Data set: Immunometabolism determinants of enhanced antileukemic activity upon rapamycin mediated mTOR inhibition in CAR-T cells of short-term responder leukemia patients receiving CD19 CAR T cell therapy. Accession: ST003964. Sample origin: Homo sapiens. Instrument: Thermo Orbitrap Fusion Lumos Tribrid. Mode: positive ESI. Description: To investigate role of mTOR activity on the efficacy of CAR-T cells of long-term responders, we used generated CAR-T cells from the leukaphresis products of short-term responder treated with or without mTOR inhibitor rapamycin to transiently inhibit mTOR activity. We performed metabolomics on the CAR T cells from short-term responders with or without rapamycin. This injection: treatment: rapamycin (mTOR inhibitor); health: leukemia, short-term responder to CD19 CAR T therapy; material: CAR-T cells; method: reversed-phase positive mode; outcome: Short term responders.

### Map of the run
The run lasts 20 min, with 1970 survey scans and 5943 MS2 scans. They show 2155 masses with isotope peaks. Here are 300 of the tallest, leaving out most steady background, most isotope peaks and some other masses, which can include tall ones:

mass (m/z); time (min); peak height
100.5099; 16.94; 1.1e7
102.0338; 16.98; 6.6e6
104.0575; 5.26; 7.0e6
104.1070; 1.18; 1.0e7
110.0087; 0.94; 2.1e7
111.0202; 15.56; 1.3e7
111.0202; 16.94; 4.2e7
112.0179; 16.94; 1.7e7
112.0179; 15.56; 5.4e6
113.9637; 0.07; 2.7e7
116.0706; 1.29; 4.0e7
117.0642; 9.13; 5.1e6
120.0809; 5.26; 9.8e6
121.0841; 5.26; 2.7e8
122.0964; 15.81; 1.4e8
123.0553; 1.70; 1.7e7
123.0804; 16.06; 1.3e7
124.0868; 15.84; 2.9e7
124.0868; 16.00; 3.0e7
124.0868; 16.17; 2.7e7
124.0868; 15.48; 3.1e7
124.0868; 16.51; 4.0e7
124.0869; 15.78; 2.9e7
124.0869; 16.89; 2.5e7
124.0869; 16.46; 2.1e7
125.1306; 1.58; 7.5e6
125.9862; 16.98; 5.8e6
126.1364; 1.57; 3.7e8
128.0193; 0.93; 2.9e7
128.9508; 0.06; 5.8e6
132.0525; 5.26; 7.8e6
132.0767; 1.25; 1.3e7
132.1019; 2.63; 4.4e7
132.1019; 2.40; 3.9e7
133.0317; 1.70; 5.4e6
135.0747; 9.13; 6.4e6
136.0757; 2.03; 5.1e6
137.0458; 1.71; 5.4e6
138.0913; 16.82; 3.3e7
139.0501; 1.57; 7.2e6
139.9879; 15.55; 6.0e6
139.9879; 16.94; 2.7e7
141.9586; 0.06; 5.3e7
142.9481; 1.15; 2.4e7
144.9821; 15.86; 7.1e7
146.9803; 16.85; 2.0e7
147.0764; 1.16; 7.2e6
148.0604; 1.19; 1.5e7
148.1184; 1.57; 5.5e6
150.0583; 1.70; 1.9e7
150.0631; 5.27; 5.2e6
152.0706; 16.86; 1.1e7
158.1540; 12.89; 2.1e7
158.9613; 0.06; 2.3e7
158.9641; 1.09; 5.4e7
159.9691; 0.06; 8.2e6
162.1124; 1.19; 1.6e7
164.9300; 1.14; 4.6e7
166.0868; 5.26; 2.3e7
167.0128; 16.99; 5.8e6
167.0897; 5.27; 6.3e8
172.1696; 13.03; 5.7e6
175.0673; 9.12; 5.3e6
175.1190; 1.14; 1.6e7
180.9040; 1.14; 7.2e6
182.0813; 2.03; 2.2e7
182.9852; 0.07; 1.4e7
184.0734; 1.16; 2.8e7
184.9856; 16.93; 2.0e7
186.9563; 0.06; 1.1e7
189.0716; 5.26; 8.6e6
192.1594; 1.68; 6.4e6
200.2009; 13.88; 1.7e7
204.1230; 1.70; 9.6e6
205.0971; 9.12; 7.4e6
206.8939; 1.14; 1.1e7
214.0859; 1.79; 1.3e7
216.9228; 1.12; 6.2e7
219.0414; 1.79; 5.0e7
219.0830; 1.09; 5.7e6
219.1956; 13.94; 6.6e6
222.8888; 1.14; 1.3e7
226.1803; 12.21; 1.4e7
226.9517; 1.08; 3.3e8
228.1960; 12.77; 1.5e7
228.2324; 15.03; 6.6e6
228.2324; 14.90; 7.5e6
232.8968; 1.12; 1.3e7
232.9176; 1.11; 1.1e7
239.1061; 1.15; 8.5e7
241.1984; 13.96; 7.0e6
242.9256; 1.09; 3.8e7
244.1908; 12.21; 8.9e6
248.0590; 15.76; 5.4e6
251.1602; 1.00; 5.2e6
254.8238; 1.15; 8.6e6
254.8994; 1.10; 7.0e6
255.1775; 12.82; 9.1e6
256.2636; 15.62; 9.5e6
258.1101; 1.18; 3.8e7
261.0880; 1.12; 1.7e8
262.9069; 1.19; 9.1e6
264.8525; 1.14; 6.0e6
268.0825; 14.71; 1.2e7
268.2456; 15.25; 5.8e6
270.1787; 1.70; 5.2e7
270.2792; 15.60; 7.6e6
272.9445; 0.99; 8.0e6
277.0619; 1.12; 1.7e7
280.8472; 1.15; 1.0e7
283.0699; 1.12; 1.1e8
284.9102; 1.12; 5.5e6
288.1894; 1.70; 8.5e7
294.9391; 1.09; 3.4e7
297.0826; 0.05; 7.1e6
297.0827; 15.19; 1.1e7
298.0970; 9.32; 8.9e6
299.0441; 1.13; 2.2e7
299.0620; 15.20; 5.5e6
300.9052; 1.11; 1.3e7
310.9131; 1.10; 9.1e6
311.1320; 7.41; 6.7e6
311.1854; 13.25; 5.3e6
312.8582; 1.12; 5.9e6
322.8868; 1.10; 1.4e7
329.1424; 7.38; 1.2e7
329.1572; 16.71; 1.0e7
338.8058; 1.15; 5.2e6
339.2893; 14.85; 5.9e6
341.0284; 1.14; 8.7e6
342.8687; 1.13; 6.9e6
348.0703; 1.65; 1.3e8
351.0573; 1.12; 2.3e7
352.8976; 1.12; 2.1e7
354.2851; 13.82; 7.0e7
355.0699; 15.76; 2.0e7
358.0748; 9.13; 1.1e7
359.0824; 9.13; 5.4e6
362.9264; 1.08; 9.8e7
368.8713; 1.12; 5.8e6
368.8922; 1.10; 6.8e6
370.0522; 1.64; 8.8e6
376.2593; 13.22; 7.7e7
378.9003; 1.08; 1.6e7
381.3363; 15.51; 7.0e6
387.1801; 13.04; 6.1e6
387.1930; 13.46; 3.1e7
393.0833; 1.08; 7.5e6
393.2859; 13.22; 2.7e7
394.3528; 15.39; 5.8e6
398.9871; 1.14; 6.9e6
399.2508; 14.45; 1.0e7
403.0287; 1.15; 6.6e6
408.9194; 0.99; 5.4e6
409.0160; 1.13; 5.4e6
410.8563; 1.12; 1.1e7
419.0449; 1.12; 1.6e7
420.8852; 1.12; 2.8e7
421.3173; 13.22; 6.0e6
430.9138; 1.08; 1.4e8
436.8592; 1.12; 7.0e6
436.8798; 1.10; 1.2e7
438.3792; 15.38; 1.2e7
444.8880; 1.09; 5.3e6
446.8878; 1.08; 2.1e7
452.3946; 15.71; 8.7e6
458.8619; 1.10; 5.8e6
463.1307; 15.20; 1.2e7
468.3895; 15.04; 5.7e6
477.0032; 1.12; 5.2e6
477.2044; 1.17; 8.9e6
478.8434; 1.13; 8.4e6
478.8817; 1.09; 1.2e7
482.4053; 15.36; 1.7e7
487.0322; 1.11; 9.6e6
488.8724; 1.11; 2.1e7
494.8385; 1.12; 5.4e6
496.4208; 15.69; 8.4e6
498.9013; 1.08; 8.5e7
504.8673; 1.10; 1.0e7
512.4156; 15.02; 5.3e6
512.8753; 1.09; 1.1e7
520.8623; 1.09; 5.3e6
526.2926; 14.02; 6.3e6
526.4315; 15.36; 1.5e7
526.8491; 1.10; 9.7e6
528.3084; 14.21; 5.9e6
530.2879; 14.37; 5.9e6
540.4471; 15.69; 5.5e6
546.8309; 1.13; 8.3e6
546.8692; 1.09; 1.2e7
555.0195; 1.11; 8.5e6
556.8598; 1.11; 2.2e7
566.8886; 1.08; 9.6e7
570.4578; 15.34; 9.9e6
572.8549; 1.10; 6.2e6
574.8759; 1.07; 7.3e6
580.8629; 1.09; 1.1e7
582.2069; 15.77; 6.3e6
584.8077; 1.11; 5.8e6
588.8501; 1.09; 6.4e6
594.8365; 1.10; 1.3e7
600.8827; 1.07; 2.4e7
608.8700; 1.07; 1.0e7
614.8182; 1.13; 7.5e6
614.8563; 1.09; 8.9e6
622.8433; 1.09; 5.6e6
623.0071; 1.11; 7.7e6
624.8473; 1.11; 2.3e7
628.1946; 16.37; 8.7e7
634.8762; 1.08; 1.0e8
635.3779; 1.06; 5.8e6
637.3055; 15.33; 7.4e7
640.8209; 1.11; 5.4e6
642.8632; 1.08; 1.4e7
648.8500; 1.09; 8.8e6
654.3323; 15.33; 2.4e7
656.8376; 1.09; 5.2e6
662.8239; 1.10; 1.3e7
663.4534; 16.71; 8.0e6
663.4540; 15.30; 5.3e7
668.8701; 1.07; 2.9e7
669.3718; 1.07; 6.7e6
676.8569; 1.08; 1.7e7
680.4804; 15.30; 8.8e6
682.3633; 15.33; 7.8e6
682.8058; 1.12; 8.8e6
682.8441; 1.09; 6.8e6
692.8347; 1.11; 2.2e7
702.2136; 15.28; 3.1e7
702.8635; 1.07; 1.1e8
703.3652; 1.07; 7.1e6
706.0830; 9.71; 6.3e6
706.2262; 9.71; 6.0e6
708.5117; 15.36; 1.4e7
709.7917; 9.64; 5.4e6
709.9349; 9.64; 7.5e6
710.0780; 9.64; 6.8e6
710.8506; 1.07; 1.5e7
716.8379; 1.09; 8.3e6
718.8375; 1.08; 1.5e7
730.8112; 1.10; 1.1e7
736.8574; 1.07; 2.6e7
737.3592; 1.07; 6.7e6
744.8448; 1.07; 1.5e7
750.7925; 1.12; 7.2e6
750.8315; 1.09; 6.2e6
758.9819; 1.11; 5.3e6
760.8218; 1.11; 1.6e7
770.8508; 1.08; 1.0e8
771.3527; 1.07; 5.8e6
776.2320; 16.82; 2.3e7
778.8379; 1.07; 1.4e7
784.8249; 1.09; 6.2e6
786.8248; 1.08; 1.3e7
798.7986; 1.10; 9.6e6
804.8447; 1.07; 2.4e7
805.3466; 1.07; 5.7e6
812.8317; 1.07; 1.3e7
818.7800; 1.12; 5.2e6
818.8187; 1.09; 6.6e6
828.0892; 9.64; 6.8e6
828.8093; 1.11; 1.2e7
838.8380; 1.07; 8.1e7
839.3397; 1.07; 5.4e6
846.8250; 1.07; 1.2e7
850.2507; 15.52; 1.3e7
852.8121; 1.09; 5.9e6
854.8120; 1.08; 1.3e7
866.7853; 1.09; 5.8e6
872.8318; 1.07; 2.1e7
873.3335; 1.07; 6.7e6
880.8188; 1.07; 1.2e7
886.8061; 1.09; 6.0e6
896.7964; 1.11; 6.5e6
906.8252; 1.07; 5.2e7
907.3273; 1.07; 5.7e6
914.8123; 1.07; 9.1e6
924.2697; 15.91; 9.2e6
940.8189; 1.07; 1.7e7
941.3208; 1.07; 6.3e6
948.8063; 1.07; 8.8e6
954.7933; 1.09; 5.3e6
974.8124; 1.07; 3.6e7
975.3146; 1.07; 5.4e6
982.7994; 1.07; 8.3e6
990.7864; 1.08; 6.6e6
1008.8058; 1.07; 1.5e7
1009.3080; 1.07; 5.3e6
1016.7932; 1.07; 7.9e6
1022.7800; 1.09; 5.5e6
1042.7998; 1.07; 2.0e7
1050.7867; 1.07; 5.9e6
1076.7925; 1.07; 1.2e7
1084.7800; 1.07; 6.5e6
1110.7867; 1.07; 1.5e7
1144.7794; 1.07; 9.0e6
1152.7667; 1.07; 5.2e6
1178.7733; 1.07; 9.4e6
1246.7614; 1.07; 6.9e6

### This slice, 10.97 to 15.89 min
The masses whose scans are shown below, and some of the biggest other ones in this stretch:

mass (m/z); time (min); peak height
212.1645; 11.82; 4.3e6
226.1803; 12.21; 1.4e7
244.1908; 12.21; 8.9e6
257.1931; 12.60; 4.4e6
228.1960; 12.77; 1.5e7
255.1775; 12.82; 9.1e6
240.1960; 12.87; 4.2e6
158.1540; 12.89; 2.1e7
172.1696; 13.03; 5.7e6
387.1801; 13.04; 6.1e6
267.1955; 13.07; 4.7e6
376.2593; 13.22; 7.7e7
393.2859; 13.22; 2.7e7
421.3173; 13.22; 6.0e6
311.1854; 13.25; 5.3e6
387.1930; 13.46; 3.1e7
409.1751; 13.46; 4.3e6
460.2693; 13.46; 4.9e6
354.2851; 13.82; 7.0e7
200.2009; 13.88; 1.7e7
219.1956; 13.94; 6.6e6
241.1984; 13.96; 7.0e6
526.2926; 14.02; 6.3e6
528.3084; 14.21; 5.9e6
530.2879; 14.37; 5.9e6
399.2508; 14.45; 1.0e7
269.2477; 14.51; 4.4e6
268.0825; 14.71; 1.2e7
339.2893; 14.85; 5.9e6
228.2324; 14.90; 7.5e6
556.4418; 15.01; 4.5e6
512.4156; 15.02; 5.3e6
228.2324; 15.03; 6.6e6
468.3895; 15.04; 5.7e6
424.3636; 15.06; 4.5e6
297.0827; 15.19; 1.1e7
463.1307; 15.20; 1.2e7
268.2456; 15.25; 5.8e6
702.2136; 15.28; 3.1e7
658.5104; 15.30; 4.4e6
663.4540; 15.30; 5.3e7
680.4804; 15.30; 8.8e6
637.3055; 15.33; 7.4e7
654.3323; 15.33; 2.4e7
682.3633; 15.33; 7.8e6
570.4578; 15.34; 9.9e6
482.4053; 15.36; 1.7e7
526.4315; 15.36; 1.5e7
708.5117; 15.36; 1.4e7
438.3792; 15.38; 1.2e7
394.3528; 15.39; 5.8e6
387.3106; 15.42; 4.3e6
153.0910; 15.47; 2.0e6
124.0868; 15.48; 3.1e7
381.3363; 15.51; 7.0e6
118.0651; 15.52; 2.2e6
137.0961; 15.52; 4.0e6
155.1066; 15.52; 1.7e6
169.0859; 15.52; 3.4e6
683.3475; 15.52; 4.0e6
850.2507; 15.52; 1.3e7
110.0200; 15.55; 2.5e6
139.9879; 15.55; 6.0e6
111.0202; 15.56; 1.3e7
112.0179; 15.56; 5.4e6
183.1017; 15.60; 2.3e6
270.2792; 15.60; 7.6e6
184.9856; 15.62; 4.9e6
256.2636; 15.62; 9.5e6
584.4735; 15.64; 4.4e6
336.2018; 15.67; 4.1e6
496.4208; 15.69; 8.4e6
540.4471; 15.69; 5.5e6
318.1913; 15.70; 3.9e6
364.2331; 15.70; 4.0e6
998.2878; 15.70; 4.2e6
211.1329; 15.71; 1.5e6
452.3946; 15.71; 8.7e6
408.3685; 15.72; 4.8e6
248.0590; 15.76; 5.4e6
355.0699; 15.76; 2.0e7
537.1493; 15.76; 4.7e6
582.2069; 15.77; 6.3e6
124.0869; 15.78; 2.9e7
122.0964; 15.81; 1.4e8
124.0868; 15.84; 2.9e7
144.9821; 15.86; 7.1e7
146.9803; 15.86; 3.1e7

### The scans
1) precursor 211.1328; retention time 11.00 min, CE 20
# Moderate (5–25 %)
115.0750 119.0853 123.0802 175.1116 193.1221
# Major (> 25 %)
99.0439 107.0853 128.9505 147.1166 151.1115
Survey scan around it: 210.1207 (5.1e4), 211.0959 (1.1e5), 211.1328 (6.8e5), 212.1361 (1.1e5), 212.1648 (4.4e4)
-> C12H19O3+; most likely C12H18O3 as [M+H]+. No structure assigned. (p = 0.82).
Annotated peaks: m/z 193.1221 C12H17O2+ (loss of H2O); m/z 175.1116 C12H15O+ (loss of 2 H2O); m/z 151.1115 C10H15O+ (loss of C2H4O2); m/z 147.1166 C11H15+ (loss of CH2O2 + H2O); m/z 123.0802 C8H11O+ (loss of C4H8O2); m/z 119.0853 C9H11+ (loss of C3H8O3); m/z 115.0750 C6H11O2+ (loss of C6H8O); m/z 107.0853 C8H11+; m/z 99.0439 C5H7O2+

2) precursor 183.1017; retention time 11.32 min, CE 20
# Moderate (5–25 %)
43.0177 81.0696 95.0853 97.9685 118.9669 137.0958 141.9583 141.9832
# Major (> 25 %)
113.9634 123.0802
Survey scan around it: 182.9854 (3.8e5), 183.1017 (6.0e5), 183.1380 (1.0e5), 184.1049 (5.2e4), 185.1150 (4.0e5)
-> C10H15O3+; most likely C10H14O3 as [M+H]+. No structure assigned. Some main peaks are unassigned, so the spectrum may be mixed.

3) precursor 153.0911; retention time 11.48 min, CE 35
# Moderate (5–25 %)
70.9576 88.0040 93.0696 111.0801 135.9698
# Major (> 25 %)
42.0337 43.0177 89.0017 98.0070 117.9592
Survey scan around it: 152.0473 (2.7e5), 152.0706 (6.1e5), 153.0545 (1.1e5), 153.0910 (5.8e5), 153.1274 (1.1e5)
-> Composition C9H13O2+; not identified further. Some main peaks are unassigned, so the spectrum may be mixed.

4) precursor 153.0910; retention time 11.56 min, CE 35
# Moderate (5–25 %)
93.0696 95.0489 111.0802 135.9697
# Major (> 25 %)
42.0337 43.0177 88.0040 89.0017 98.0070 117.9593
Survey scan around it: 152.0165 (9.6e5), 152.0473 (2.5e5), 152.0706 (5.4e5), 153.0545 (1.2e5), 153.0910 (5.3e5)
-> Composition C9H13O2+; not identified further. Some main peaks are unassigned, so the spectrum may be mixed.

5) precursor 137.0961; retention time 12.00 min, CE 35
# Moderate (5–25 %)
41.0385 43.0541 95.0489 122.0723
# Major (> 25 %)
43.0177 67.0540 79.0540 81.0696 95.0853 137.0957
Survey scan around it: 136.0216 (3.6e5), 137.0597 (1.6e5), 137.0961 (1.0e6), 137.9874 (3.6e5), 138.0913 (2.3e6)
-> C9H13O+; most likely C9H12O as [M+H]+. No structure assigned. (p = 0.72).
Annotated peaks: m/z 137.0957 precursor; m/z 122.0723 C8H10O+•; m/z 95.0853 C7H11+ (loss of C2H2O); m/z 95.0489 C6H7O+ (loss of C3H6); m/z 81.0696 C6H9+ (loss of C3H4O); m/z 79.0540 C6H7+ (loss of C3H6O); m/z 67.0540 C5H7+ (loss of C4H6O); m/z 43.0541 C3H7+ (loss of C6H6O); m/z 43.0177 C2H3O+ (loss of C7H10); m/z 41.0385 C3H5+ (loss of C6H8O)

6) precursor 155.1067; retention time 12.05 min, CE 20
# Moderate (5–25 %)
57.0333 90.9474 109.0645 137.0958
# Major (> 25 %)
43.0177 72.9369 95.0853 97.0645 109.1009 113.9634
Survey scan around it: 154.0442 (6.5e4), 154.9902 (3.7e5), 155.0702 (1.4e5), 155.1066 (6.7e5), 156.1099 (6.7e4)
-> C9H15O2+; most likely C9H14O2 as [M+H]+. No structure assigned. (p = 0.85).
Annotated peaks: m/z 137.0958 C9H13O+ (loss of H2O); m/z 109.1009 C8H13+ (loss of CH2O2); m/z 109.0645 C7H9O+ (loss of C2H6O); m/z 97.0645 C6H9O+ (loss of C3H6O); m/z 95.0853 C7H11+ (loss of C2H4O2); m/z 57.0333 C3H5O+ (loss of C6H10O); m/z 43.0177 C2H3O+

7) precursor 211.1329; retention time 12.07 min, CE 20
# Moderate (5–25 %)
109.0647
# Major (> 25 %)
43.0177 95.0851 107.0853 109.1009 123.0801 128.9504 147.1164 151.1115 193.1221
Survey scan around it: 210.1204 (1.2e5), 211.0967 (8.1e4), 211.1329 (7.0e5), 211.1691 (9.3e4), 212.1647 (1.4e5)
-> Composition C12H19O3+; not identified further. (p = 0.99).
Annotated peaks: m/z 193.1221 C12H17O2+ (loss of H2O); m/z 151.1115 C10H15O+ (loss of C2H4O2); m/z 147.1164 C11H15+ (loss of CH2O2 + H2O); m/z 123.0801 C8H11O+ (loss of C4H8O2); m/z 109.1009 C8H13+; m/z 109.0647 C7H9O+; m/z 107.0853 C8H11+; m/z 95.0851 C7H11+; m/z 43.0177 C2H3O+

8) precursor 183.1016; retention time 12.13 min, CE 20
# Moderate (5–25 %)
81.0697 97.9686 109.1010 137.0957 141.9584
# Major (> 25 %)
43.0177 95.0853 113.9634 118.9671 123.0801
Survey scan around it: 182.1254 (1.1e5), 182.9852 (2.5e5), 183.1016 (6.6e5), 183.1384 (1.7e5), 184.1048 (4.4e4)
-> C10H15O3+; most likely C10H14O3 as [M+H]+. No structure assigned. (p = 0.77).
Annotated peaks: m/z 137.0957 C9H13O+ (loss of CH2O2); m/z 123.0801 C8H11O+ (loss of C2H4O2); m/z 109.1010 C8H13+ (loss of C2H2O3); m/z 95.0853 C7H11+ (loss of C3H4O3); m/z 81.0697 C6H9+; m/z 43.0177 C2H3O+

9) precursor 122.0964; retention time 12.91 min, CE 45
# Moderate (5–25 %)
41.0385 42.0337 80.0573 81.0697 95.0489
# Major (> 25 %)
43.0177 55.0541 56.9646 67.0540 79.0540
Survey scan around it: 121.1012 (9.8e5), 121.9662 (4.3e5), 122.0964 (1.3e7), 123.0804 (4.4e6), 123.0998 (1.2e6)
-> Ion formula probably C8H12N+. Some main peaks are unassigned, so the spectrum may be mixed.

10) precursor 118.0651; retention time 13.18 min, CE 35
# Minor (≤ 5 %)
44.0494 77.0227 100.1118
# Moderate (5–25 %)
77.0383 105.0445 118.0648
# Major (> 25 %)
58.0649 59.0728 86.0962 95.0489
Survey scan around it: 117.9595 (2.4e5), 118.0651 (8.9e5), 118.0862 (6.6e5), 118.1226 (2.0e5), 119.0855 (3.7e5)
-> Composition C8H8N+; not identified further. Some main peaks are unassigned, so the spectrum may be mixed. The spectrum may be mixed.

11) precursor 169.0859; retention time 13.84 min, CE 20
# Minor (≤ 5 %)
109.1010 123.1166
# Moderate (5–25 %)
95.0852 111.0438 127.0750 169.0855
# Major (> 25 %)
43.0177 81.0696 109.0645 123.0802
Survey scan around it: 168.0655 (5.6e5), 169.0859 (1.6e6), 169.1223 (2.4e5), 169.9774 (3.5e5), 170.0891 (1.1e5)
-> C9H13O3+; most likely C9H12O3 as [M+H]+. No structure assigned. (p = 0.84).
Annotated peaks: m/z 169.0855 precursor; m/z 127.0750 C7H11O2+ (loss of C2H2O); m/z 123.0802 C8H11O+ (loss of CH2O2); m/z 111.0438 C6H7O2+ (loss of C3H6O); m/z 109.0645 C7H9O+ (loss of C2H4O2); m/z 95.0852 C7H11+ (loss of C2H2O3); m/z 81.0696 C6H9+ (loss of C3H4O3); m/z 43.0177 C2H3O+
Ranked candidates for C9H12O3 [M+H]+: 3-methyl-2-(3-oxobutyl)-2H-furan-5-one, CC(=O)CCC1OC(=O)C=C1C, p=0.27; 3,5-dimethyl-5-(2-oxopropyl)furan-2-one, CC(=O)CC1(C)C=C(C)C(=O)O1, p=0.14; CC(=O)CCC1=C(C)COC1=O (in silico), p=0.05; not listed, p=0.54

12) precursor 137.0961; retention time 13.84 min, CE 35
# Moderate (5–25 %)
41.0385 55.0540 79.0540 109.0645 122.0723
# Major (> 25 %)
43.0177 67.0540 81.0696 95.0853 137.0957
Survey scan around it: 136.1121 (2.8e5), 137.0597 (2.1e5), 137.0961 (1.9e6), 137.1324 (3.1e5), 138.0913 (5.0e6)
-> This mass peaks at the same time as that of scan 6, and together they fit one molecule, C9H14O2, as [M+H]+ there and [M+H-H2O]+ here. That would make the ion C9H13O+.
Annotated peaks: m/z 137.0957 precursor; m/z 122.0723 C8H10O+•; m/z 109.0645 C7H9O+ (loss of C2H4); m/z 95.0853 C7H11+ (loss of C2H2O); m/z 81.0696 C6H9+ (loss of C3H4O); m/z 79.0540 C6H7+ (loss of C3H6O); m/z 67.0540 C5H7+ (loss of C4H6O); m/z 55.0540 C4H7+ (loss of C5H6O); m/z 43.0177 C2H3O+ (loss of C7H10); m/z 41.0385 C3H5+ (loss of C6H8O)

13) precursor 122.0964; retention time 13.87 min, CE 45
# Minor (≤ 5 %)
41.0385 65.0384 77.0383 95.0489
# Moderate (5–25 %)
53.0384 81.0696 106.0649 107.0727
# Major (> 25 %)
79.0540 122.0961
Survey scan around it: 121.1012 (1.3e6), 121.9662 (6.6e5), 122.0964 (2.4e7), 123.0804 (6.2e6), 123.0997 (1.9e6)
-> Composition C8H12N+; not identified further. (p = 1.00). Likely class: Pyridines and derivatives.
Annotated peaks: m/z 122.0961 precursor; m/z 107.0727 C7H9N+•; m/z 106.0649 C7H8N+ (loss of CH4); m/z 81.0696 C6H9+ (loss of C2H3N); m/z 79.0540 C6H7+ (loss of C2H5N); m/z 77.0383 C6H5+ (loss of C2H7N); m/z 65.0384 C5H5+ (loss of C3H7N); m/z 53.0384 C4H5+ (loss of C4H7N); m/z 41.0385 C3H5+ (loss of C5H7N)

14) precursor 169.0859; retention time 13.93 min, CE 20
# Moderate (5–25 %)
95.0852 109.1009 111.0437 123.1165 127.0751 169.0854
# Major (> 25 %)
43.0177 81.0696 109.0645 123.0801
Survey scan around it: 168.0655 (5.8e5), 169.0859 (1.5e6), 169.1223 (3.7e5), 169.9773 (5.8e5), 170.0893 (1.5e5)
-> C9H13O3+; most likely C9H12O3 as [M+H]+. No structure assigned. (p = 0.83).
Annotated peaks: m/z 169.0854 precursor; m/z 127.0751 C7H11O2+ (loss of C2H2O); m/z 123.0801 C8H11O+ (loss of CH2O2); m/z 111.0437 C6H7O2+ (loss of C3H6O); m/z 109.0645 C7H9O+ (loss of C2H4O2); m/z 95.0852 C7H11+ (loss of C2H2O3); m/z 81.0696 C6H9+ (loss of C3H4O3); m/z 43.0177 C2H3O+
Ranked candidates for C9H12O3 [M+H]+: 3-methyl-2-(3-oxobutyl)-2H-furan-5-one, CC(=O)CCC1OC(=O)C=C1C, p=0.27; 3,5-dimethyl-5-(2-oxopropyl)furan-2-one, CC(=O)CC1(C)C=C(C)C(=O)O1, p=0.14; CC(=O)CCC1=C(C)COC1=O (in silico), p=0.05; not listed, p=0.54

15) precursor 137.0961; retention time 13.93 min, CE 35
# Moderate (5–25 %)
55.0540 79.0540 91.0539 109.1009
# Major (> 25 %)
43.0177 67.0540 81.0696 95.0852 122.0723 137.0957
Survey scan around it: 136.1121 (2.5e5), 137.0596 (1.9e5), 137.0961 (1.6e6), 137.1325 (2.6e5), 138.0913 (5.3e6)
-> This mass peaks at the same time as that of scan 6, and the two masses fit one molecule, C9H14O2, as [M+H]+ there and [M+H-H2O]+ here. The ion is then C9H13O+.
Annotated peaks: m/z 137.0957 precursor; m/z 122.0723 C8H10O+•; m/z 109.1009 C8H13+ (loss of CO); m/z 95.0852 C7H11+ (loss of C2H2O); m/z 91.0539 C7H7+ (loss of C2H6O); m/z 81.0696 C6H9+ (loss of C3H4O); m/z 79.0540 C6H7+ (loss of C3H6O); m/z 67.0540 C5H7+ (loss of C4H6O); m/z 55.0540 C4H7+ (loss of C5H6O); m/z 43.0177 C2H3O+ (loss of C7H10)

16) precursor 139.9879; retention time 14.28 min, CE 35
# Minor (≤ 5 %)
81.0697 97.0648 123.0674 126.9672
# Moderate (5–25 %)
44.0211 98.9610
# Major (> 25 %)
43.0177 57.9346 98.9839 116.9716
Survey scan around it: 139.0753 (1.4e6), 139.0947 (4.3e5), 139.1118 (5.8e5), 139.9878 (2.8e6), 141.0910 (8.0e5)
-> Reads as inorganic or metal-containing ion. This scan alone may not settle the call. (p = 0.78)

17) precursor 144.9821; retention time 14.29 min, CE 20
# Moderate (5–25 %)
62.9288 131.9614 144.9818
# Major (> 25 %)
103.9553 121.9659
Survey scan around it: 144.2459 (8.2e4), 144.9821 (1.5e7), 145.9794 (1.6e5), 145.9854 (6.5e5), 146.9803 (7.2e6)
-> Reads as inorganic or metal-containing ion. (p = 0.80)

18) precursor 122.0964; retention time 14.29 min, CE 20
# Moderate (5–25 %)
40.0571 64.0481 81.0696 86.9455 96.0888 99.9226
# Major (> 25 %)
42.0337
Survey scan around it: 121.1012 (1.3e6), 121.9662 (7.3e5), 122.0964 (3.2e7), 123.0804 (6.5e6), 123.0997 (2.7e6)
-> C8H12N+; most likely C8H11N as [M+H]+. No structure assigned. This scan alone may not settle the call. (p = 0.84).
Annotated peaks: m/z 81.0696 C6H9+ (loss of C2H3N); m/z 42.0337 C2H4N+ (loss of C6H8)

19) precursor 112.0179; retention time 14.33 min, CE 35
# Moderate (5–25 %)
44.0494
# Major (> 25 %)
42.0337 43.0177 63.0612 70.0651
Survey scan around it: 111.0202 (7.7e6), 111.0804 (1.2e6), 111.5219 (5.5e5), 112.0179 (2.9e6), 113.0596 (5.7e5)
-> Low-mass fragments fit 44.0494 C2H6N+. No formula scored well. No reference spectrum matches.

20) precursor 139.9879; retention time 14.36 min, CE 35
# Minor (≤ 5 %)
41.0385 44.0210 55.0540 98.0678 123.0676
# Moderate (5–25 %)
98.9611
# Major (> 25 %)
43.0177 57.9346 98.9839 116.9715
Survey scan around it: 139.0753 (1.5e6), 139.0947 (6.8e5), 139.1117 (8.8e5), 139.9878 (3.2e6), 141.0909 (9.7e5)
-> Reads as inorganic or metal-containing ion. This scan alone may not settle the call. (p = 0.78)

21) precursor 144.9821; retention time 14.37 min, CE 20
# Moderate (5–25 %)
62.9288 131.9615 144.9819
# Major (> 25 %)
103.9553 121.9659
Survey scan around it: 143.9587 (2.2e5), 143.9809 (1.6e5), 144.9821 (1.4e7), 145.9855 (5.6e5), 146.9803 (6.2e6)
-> Reads as inorganic or metal-containing ion. (p = 0.80)

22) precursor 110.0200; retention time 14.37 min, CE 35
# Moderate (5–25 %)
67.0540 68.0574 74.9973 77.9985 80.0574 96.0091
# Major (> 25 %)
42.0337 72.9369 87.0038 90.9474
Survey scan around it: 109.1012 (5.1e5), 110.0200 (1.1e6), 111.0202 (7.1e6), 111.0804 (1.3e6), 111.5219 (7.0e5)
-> Low-mass fragments fit 42.0337 C2H4N+. No formula scored well. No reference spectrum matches.

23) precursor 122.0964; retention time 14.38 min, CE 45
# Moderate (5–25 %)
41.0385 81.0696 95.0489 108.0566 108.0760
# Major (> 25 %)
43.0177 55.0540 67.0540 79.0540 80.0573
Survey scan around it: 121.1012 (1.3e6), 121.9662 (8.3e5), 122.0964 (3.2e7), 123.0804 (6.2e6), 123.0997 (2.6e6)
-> Ion formula probably C8H12N+. Some main peaks are unassigned, so the spectrum may be mixed.

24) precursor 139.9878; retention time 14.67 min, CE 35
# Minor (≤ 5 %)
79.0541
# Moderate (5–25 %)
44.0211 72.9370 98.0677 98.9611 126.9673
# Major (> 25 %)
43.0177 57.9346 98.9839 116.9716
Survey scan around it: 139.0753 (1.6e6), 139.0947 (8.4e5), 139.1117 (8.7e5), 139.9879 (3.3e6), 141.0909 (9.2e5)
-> Reads as inorganic or metal-containing ion. This scan alone may not settle the call. (p = 0.78)

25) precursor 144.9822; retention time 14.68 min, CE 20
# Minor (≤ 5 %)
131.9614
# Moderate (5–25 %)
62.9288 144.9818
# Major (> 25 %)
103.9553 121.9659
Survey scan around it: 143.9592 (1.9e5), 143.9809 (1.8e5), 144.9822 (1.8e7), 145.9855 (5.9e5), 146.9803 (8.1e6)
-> Reads as inorganic or metal-containing ion. (p = 0.80)

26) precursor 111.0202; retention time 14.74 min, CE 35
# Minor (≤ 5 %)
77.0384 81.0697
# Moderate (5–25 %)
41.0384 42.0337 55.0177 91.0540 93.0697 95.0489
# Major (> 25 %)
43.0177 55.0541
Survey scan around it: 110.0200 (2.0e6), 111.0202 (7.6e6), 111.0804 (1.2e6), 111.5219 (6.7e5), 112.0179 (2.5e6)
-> Low-mass fragments fit 55.0177 C3H3O+, 43.0177 C2H3O+. No formula scored well. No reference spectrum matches.

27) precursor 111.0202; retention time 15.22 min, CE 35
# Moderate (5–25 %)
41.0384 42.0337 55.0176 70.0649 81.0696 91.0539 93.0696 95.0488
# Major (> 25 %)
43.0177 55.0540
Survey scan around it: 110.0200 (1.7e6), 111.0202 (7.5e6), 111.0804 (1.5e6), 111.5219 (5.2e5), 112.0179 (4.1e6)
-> Low-mass fragments fit 55.0176 C3H3O+, 43.0177 C2H3O+. No formula scored well. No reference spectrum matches.

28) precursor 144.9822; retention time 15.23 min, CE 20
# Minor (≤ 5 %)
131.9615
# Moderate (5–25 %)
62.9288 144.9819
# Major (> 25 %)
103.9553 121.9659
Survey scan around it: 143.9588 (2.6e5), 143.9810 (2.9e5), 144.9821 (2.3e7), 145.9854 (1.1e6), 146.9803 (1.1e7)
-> Reads as inorganic or metal-containing ion. (p = 0.80)

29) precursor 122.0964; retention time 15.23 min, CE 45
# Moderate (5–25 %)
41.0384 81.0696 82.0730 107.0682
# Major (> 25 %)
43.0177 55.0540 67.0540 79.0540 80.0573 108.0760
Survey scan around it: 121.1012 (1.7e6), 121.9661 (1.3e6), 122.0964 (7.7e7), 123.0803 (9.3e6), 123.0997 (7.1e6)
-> Ion formula probably C8H12N+. Some main peaks are unassigned, so the spectrum may be mixed.

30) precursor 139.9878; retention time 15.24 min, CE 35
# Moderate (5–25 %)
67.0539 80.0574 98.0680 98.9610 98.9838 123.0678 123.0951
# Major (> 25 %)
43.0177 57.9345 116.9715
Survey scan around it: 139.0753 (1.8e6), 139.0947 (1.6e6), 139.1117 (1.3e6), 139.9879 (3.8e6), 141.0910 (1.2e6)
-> Reads as inorganic or metal-containing ion. This scan alone may not settle the call. (p = 0.78)

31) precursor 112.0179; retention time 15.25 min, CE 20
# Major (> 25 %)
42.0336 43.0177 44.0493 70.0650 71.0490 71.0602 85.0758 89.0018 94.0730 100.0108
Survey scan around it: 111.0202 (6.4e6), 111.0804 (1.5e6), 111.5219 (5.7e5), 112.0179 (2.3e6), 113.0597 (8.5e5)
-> No formula scored well. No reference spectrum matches.

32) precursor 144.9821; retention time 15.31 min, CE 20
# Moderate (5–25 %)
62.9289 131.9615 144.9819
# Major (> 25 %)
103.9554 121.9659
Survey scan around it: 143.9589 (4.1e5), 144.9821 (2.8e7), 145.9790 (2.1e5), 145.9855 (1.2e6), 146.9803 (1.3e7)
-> Reads as inorganic or metal-containing ion. (p = 0.80)

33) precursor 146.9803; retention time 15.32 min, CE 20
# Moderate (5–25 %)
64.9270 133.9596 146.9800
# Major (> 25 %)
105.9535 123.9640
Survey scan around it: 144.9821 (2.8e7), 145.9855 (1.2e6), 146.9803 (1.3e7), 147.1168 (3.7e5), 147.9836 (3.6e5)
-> Reads as inorganic or metal-containing ion. (p = 0.80)

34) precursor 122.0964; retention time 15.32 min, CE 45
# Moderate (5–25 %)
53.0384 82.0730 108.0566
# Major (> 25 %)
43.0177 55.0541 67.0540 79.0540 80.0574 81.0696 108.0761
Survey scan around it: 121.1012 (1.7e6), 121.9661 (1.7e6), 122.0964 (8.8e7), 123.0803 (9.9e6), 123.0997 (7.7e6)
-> Ion formula probably C8H12N+. Some main peaks are unassigned, so the spectrum may be mixed.

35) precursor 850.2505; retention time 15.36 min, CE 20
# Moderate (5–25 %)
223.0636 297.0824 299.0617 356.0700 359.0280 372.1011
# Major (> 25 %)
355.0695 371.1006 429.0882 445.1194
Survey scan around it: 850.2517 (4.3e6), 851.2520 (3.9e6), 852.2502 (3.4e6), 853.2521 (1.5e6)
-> Reads as siloxane background ion. (p = 0.95)

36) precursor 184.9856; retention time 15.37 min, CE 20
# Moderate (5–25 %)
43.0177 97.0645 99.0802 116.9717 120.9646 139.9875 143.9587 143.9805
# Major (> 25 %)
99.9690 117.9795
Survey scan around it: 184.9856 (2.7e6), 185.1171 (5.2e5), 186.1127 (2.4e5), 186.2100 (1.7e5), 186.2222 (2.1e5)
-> Reads as inorganic or metal-containing ion. This scan alone may not settle the call. (p = 0.78)

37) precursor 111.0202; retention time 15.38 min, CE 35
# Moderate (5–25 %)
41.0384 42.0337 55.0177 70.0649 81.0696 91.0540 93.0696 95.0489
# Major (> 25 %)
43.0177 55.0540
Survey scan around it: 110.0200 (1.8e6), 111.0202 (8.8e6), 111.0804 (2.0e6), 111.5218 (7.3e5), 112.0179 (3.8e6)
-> Low-mass fragments fit 55.0177 C3H3O+, 43.0177 C2H3O+. No formula scored well. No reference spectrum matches.

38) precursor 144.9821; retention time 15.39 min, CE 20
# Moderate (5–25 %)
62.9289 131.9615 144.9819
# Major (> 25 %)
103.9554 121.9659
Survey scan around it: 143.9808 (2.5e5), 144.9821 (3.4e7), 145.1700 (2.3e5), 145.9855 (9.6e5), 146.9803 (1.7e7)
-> Reads as inorganic or metal-containing ion. (p = 0.80)

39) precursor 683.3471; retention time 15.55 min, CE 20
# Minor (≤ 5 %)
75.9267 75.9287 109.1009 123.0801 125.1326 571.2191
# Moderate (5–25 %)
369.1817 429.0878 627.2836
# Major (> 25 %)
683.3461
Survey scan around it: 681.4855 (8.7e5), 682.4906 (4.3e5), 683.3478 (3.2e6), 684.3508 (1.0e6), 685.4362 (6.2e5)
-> Mass differences fit C4H8 to 627.2836. Low-mass fragments fit 125.1326 C9H17+, 123.0801 C8H11O+, 109.1009 C8H13+. No formula scored well. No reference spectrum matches.

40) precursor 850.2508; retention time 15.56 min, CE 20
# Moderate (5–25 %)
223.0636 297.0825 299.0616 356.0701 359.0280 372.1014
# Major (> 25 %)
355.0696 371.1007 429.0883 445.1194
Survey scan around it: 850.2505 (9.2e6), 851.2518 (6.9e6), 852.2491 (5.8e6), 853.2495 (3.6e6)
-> Reads as siloxane background ion. (p = 0.95)

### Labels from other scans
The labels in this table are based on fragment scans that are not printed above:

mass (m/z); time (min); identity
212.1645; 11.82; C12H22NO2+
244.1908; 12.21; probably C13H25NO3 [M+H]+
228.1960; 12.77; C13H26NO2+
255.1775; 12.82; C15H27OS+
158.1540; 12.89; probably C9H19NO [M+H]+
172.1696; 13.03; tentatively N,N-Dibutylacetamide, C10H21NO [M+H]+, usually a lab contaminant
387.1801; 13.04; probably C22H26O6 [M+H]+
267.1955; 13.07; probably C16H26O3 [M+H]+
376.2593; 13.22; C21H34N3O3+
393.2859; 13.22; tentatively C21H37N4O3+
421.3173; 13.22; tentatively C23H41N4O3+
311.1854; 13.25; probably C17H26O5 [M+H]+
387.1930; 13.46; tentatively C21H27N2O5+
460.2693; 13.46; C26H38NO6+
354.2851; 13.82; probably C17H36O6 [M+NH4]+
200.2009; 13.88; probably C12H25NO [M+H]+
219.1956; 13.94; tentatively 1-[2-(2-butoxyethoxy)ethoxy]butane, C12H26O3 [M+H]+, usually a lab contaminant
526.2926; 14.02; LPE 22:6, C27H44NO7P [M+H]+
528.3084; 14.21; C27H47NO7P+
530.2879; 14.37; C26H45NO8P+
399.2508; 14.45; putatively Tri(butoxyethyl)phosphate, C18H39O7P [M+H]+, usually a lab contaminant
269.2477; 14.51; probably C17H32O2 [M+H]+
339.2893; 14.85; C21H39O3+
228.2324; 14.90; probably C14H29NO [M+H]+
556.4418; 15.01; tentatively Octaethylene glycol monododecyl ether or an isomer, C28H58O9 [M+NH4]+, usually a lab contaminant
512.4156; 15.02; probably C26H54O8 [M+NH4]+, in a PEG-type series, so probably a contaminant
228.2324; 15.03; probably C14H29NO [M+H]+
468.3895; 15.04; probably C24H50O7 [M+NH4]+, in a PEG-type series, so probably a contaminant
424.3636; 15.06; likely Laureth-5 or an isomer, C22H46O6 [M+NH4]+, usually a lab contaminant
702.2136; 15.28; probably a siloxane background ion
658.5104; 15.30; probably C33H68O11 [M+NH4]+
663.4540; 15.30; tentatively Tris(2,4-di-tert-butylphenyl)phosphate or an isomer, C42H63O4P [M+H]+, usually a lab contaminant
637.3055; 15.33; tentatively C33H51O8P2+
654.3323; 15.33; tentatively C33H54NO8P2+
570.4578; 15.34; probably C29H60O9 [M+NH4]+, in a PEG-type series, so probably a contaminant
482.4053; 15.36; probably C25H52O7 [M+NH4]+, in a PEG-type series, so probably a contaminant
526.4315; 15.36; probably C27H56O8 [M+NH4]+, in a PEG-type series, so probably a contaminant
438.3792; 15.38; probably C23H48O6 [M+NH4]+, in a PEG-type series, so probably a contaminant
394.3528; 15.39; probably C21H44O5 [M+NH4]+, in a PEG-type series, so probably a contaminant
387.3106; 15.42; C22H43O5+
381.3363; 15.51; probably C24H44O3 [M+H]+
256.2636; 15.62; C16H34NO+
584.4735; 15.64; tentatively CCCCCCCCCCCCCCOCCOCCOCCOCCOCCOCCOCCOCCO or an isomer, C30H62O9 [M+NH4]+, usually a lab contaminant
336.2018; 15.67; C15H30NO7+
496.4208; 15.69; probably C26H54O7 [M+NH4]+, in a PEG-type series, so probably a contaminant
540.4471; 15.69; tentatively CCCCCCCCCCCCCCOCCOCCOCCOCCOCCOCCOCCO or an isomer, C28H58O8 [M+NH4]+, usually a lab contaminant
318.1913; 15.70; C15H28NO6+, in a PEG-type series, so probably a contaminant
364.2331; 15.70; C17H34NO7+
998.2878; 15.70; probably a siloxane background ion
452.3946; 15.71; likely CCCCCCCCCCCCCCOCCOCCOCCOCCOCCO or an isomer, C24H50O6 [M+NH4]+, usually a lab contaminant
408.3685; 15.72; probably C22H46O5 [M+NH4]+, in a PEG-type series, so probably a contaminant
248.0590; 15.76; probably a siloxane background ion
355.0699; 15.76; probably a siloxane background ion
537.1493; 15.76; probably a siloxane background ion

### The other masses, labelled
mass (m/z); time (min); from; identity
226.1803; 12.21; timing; probably [M+H-H2O]+ of the molecule that gives 244.1908 (C13H25NO3)
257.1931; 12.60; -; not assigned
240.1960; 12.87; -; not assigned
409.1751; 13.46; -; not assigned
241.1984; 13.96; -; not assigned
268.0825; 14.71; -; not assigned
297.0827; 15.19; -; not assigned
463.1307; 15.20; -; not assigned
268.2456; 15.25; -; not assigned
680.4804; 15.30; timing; probably [M+NH4]+ of the molecule that gives 663.4540 (tentatively Tris(2,4-di-tert-butylphenyl)phosphate or an isomer), usually a lab contaminant
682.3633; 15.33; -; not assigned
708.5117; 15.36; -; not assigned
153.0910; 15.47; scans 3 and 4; probably C9H13O2+ (the spectrum may be mixed)
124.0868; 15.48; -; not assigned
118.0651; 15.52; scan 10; probably C8H8N+ (the spectrum may be mixed)
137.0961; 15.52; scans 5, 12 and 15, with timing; probably [M+H-H2O]+ of the molecule that gives 155.1066 (C9H14O2)
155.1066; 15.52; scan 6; probably C9H14O2 [M+H]+
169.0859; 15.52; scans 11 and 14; probably C9H12O3 [M+H]+
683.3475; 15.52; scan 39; not assigned
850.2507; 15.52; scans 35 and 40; probably a siloxane background ion
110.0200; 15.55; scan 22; not assigned
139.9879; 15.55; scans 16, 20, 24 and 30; probably an inorganic or metal-containing ion
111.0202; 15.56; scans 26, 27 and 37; not assigned
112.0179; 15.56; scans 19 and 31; not assigned
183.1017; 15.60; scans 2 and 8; probably C10H14O3 [M+H]+ (the spectrum may be mixed)
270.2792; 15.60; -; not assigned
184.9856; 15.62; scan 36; probably an inorganic or metal-containing ion
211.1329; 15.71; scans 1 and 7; probably C12H18O3 [M+H]+
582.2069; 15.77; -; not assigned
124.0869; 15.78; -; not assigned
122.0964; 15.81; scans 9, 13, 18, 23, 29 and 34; probably C8H11N [M+H]+
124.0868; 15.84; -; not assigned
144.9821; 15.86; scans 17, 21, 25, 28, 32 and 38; probably an inorganic or metal-containing ion
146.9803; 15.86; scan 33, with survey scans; probably an isotope peak of 144.9821

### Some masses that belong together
- At 12.21 min, 2 masses probably come from one molecule, C13H25NO3: 244.1908 [M+H]+ and 226.1803 [M+H-H2O]+.
- At 15.30 min, 2 masses probably come from one molecule, tentatively Tris(2,4-di-tert-butylphenyl)phosphate or an isomer (C42H63O4P), usually a lab contaminant: 663.4540 [M+H]+ and 680.4804 [M+NH4]+.
- At 15.52 min, 2 masses probably come from one molecule, C9H14O2: 155.1066 [M+H]+ and 137.0961 [M+H-H2O]+.